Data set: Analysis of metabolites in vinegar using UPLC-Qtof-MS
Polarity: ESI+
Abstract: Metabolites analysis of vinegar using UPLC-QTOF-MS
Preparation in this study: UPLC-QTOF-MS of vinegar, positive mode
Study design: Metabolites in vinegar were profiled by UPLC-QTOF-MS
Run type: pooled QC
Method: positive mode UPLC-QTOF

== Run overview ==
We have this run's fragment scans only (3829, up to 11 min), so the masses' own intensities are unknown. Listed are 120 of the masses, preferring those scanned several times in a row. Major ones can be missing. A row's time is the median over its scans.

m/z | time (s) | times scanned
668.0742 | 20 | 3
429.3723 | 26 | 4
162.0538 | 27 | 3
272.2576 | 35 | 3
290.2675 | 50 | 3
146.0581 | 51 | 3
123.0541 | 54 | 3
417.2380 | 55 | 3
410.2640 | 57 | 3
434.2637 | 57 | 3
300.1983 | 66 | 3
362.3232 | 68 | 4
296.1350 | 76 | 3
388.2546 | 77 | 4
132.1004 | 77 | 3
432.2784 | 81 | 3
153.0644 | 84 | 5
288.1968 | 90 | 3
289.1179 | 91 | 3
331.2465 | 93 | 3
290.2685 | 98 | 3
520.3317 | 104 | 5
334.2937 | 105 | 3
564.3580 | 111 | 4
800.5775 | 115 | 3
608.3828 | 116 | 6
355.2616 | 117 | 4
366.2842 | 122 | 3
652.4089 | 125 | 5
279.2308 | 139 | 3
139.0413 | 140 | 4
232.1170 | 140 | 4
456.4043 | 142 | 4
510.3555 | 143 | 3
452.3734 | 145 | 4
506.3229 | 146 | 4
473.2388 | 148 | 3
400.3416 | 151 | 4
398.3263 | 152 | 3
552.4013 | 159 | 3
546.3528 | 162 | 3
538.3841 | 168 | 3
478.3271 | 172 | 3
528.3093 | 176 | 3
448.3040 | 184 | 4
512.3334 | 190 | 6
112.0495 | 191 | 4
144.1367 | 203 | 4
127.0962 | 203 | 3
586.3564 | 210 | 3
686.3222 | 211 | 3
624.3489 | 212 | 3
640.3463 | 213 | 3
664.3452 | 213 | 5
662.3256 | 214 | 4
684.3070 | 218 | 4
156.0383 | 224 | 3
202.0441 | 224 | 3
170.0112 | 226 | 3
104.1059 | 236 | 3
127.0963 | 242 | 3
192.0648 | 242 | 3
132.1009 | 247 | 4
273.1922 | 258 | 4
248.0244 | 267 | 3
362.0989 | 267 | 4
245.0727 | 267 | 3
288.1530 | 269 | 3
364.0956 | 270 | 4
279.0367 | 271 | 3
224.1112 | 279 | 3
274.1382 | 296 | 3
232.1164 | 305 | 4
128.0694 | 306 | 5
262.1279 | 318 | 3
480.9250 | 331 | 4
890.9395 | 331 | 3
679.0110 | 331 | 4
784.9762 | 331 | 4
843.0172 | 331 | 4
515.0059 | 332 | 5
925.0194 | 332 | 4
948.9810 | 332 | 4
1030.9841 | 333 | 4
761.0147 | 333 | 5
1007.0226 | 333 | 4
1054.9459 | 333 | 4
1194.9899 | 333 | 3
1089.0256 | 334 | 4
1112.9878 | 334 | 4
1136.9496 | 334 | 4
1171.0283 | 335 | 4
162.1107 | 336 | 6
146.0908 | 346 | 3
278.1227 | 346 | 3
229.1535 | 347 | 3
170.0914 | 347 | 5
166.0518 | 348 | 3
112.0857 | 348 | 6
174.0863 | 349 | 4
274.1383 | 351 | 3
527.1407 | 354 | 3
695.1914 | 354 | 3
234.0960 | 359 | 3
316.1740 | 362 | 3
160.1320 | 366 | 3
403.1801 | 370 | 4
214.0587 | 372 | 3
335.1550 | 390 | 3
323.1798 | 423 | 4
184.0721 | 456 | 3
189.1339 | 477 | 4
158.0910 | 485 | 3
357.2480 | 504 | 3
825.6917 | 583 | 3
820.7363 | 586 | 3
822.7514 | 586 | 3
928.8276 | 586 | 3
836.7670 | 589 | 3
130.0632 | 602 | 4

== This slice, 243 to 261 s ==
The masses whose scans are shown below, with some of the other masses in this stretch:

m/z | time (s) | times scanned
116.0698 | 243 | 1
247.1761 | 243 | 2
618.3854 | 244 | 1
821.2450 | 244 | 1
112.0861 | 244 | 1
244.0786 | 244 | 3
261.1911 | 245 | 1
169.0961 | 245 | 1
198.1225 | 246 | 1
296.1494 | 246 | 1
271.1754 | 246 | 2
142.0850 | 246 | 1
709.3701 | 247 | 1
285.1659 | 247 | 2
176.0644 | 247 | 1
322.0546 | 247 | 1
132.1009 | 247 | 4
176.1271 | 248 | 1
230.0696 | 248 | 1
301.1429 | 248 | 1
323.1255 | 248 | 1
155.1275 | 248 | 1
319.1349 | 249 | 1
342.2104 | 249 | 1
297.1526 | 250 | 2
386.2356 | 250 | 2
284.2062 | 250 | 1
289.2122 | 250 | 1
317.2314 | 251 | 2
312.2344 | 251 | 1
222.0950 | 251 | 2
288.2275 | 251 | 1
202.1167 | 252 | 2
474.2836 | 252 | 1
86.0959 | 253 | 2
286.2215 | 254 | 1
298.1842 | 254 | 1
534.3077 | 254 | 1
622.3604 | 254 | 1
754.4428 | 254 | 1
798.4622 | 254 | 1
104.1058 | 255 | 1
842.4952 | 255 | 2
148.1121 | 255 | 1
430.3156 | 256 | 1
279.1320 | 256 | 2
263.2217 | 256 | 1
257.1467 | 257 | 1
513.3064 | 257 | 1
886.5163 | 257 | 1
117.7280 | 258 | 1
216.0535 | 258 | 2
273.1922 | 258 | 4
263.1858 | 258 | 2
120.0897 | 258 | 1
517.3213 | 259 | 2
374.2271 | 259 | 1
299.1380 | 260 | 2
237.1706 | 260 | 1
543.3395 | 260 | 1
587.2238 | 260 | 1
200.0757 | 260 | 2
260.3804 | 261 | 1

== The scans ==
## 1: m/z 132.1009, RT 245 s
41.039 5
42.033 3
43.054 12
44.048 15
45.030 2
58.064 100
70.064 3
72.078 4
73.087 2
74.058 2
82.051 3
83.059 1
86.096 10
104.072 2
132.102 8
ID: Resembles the [M+H]+ spectrum of 1-(dimethylamino)cyclopropanecarboxylic acid (CN(C)C1(C(=O)O)CC1, m/z 130.0863); the precursor differs by +H2. Formula C6H13NO2, [M+H]+. Probably two more hydrogens (a reduced form); the site is not known. The scaffold is a hypothesis.

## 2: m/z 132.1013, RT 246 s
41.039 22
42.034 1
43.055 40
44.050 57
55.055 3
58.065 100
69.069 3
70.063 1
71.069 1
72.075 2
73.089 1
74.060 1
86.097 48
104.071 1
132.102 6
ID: Losses from the precursor: CH2O2 to 86.097, C3H9NO2 to 41.039. [M+H]+ of C6H13NO2; a weak lead is Leucine, CC(C)CC(N)C(=O)O or something close to it. Likely class: Carboxylic acids and derivatives.

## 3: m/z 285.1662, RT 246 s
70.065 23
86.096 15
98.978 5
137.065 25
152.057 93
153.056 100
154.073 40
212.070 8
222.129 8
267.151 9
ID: Small ions: 86.096 C5H12N+, 70.065 C4H8N+.

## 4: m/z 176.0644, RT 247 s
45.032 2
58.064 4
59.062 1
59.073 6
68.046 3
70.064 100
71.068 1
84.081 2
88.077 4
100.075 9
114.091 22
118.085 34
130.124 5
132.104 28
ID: Elutes with scan 2, and the two masses fit one molecule, C6H13NO2, as [M+H]+ there and [M+2Na-H]+ here. Without that clue: No confident match or formula.

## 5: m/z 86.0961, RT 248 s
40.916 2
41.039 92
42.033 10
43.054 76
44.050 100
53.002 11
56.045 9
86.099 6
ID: Losses from the precursor: C3H6 to 44.050, C2H7N to 41.039. Ion C5H12N+, likely [M+H]+ of C5H11N; structure open.

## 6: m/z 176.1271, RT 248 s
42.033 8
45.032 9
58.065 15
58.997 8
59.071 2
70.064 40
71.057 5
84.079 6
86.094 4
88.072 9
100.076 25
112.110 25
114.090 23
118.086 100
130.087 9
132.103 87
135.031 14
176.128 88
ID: Ion formula C8H18NO3+; adduct and structure open.
Structure candidates for C8H18NO3 [M]+, most likely first:
  0.09 2-[4-(2-hydroxyethyl)morpholin-4-ium-4-yl]ethanol, OCC[N+]1(CCO)CCOCC1
  0.04 C=C[N+](CCO)(CCO)CCO (in silico)
  0.87 something else

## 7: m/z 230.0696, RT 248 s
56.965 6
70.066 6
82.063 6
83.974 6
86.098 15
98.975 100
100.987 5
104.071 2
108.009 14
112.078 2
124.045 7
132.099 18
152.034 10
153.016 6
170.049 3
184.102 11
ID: Small ions: 86.098 C5H12N+, 70.066 C4H8N+.

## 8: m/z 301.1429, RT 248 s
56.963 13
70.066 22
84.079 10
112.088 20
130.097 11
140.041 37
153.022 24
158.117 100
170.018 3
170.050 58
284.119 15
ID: Losses from the precursor: NH3 to 284.119. Small ions: 84.079 C5H10N+, 70.066 C4H8N+.

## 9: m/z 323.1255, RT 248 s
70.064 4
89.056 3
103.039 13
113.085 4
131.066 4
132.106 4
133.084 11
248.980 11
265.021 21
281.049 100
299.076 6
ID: Likely siloxane background ion.

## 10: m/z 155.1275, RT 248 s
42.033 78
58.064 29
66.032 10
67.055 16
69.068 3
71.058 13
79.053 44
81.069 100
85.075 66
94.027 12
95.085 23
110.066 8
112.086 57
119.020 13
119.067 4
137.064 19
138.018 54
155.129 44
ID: Ion C7H15N4+, likely [M+H]+ of C7H14N4; structure open.
Structure candidates for C7H14N4 [M+H]+, most likely first:
  0.15 1,3,6,8-tetrazatricyclo[4.3.1.13,8]undecane, C1CN2CN3CN1CN(C2)C3
  0.07 CN1CN2CC(=N)CN(C1)C2 (in silico)
  0.05 2-methyl-1,3,5,7-tetrazatricyclo[3.3.1.13,7]decane, CC1N2CN3CN(C2)CN1C3
  0.73 something else

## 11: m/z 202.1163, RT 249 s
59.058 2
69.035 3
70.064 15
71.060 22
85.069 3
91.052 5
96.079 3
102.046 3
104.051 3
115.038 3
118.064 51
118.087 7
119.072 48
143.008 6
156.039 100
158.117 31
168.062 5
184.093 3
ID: Small ions: 118.087 C5H12NO2+, 71.060 C3H7N2+, 70.064 C4H8N+.

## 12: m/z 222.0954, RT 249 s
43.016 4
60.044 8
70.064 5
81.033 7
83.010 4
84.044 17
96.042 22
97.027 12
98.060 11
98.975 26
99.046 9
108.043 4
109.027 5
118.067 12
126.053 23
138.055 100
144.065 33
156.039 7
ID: Ion C8H16NO6+, likely [M+H]+ of C8H15NO6; structure open.
Structure candidates for C8H15NO6 [M+H]+, most likely first:
  0.37 N-acetylglucosamine, CC(=O)NC1C(O)OC(CO)C(O)C1O
  0.11 N-Acetyl-D-Mannosamine, CC(=O)NC(C=O)C(O)C(O)C(O)CO
  0.04 CC(=O)NC(C(=O)C(O)CO)C(O)CO
  0.48 something else

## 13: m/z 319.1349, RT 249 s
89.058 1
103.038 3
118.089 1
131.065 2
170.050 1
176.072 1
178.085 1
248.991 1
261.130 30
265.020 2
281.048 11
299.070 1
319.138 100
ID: Tentative composition C12H24NaO8+.

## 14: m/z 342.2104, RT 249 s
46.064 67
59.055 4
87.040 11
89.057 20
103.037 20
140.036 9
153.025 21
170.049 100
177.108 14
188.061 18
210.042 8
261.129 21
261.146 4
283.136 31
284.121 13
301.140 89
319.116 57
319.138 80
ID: Losses from the precursor: C3H9N to 283.136. Small ions: 103.037 C4H7O3+, 46.064 C2H8N+.

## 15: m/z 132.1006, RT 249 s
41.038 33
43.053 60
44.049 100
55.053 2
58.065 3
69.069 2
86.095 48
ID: Losses from the precursor: CH2O2 to 86.095, C3H9NO2 to 41.038. [M+H]+ of C6H13NO2; a weak lead is Leucine, CC(C)CC(N)C(=O)O or something close to it. Likely class: Carboxylic acids and derivatives.

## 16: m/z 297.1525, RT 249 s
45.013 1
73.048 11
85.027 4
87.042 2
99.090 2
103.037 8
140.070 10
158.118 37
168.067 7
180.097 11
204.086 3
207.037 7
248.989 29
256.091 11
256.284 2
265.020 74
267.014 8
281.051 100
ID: Likely siloxane background ion.

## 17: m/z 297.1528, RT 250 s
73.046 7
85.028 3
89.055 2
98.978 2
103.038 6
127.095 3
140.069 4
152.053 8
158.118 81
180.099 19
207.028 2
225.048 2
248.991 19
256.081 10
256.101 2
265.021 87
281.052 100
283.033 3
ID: Likely siloxane background ion.

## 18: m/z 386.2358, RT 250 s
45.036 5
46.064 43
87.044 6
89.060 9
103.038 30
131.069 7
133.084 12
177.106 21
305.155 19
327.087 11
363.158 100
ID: Small ions: 103.038 C4H7O3+, 89.060 C4H9O2+, 87.044 C4H7O2+, 46.064 C2H8N+.

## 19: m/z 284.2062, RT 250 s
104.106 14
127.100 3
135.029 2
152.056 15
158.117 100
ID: Small ions: 104.106 C5H14NO+.

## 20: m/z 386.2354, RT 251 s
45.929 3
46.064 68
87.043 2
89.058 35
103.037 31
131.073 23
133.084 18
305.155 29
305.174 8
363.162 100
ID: Small ions: 103.037 C4H7O3+, 89.058 C4H9O2+, 46.064 C2H8N+.

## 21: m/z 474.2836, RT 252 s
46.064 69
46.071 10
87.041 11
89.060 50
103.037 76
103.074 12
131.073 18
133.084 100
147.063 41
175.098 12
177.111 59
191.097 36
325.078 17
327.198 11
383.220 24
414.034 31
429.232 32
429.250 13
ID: Losses from the precursor: C3H9NO2 to 383.220. Small ions: 103.037 C4H7O3+, 89.060 C4H9O2+, 46.064 C2H8N+. Tentative formulas, best first: C24H44NO6S+, score 0.21.

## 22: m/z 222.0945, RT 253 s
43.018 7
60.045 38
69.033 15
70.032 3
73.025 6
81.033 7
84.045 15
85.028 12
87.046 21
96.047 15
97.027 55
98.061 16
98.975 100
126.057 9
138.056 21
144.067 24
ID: Ion C8H16NO6+, likely [M+H]+ of C8H15NO6; structure open. Likely class: Organooxygen compounds. This scan alone may not settle the call.
Structure candidates for C8H15NO6 [M+H]+, most likely first:
  0.34 N-acetylglucosamine, CC(=O)NC1C(O)OC(CO)C(O)C1O
  0.10 N-Acetyl-D-Mannosamine, CC(=O)NC(C=O)C(O)C(O)C(O)CO
  0.03 CC(=O)NC(C(=O)C(O)CO)C(O)CO
  0.53 something else

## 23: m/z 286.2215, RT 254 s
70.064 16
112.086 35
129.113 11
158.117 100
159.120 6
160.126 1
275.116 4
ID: Small ions: 70.064 C4H8N+.

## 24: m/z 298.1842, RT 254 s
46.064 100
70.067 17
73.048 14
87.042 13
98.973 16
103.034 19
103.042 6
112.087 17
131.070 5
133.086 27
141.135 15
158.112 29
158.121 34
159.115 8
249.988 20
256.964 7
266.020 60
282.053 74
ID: Small ions: 87.042 C4H7O2+, 46.064 C2H8N+.

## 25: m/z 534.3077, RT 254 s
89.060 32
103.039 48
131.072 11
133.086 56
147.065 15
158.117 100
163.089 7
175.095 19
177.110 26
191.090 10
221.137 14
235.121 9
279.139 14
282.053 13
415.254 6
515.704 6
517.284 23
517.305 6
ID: Losses from the precursor: NH3 to 517.284. Small ions: 89.060 C4H9O2+. Tentative formulas, best first: C26H48NO8S+, score 0.25.

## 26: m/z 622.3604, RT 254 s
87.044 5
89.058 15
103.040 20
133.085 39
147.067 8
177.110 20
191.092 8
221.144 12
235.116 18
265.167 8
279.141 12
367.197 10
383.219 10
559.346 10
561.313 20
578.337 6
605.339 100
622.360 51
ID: Losses from the precursor: NH3 to 605.339. Small ions: 89.058 C4H9O2+, 87.044 C4H7O2+. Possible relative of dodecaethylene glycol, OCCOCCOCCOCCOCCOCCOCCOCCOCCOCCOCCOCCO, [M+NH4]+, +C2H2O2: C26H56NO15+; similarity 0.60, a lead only.

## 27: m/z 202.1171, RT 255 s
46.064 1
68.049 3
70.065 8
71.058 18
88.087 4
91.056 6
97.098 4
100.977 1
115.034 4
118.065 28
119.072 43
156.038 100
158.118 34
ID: Tentative composition C8H16N3O3+. This spectrum alone may not be enough to confirm it.

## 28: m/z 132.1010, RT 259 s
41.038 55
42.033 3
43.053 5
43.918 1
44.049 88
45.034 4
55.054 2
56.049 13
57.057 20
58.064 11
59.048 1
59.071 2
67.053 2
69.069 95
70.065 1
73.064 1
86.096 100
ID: Losses from the precursor: CH2O2 to 86.096, C3H9NO2 to 41.038. [M+H]+ of C6H13NO2; a weak lead is Leucine, CC(C)CC(N)C(=O)O or something close to it. Likely class: Carboxylic acids and derivatives.

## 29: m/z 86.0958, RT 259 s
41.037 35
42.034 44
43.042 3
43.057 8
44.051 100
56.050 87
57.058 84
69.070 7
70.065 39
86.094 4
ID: Ion C5H12N+, likely [M+H]+ of C5H11N; structure open.

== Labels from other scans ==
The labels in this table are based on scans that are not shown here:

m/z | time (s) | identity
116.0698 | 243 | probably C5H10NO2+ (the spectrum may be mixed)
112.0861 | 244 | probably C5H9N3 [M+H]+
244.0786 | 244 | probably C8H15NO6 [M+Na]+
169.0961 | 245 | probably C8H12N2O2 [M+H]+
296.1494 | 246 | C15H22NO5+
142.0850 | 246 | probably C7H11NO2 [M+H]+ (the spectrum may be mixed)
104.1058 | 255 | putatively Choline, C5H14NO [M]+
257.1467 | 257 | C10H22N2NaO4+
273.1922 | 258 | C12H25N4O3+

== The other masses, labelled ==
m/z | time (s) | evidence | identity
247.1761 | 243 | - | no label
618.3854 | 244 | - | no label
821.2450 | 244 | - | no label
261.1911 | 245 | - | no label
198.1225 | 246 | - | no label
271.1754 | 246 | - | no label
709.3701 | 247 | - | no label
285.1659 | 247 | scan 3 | no label
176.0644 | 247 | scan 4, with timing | probably [M+2Na-H]+ of the molecule that gives 132.1009 (tentatively Leucine or an isomer)
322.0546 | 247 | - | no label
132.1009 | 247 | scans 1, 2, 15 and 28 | tentatively Leucine or an isomer, C6H13NO2 [M+H]+
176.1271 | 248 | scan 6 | C8H18NO3+
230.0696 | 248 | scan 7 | no label
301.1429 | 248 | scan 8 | no label
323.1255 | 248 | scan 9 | probably a siloxane background ion
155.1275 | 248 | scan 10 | probably C7H14N4 [M+H]+
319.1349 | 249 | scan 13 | tentatively C12H24NaO8+
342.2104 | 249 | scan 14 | no label
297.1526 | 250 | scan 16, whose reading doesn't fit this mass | no label
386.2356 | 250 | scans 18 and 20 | no label
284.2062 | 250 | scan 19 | no label
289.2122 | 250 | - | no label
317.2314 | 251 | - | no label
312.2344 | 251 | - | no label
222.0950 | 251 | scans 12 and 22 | probably C8H15NO6 [M+H]+
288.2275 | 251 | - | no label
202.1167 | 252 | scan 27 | tentatively C8H16N3O3+
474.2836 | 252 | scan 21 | no label
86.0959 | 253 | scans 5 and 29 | probably C5H11N [M+H]+
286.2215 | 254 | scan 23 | no label
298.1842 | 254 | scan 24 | no label
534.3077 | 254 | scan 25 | no label
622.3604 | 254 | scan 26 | no label
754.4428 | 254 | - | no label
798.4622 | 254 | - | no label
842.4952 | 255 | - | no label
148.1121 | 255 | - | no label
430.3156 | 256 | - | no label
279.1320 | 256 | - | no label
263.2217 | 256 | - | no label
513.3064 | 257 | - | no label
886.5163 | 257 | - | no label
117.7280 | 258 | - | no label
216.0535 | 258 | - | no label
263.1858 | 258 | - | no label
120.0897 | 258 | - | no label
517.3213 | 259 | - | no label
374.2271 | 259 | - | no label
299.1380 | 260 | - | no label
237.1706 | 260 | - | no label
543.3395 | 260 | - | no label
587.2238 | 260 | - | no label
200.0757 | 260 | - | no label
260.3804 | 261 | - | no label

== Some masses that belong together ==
- At 247 s, 2 masses probably come from one molecule, tentatively Leucine or an isomer (C6H13NO2): 132.1009 [M+H]+ and 176.0644 [M+2Na-H]+.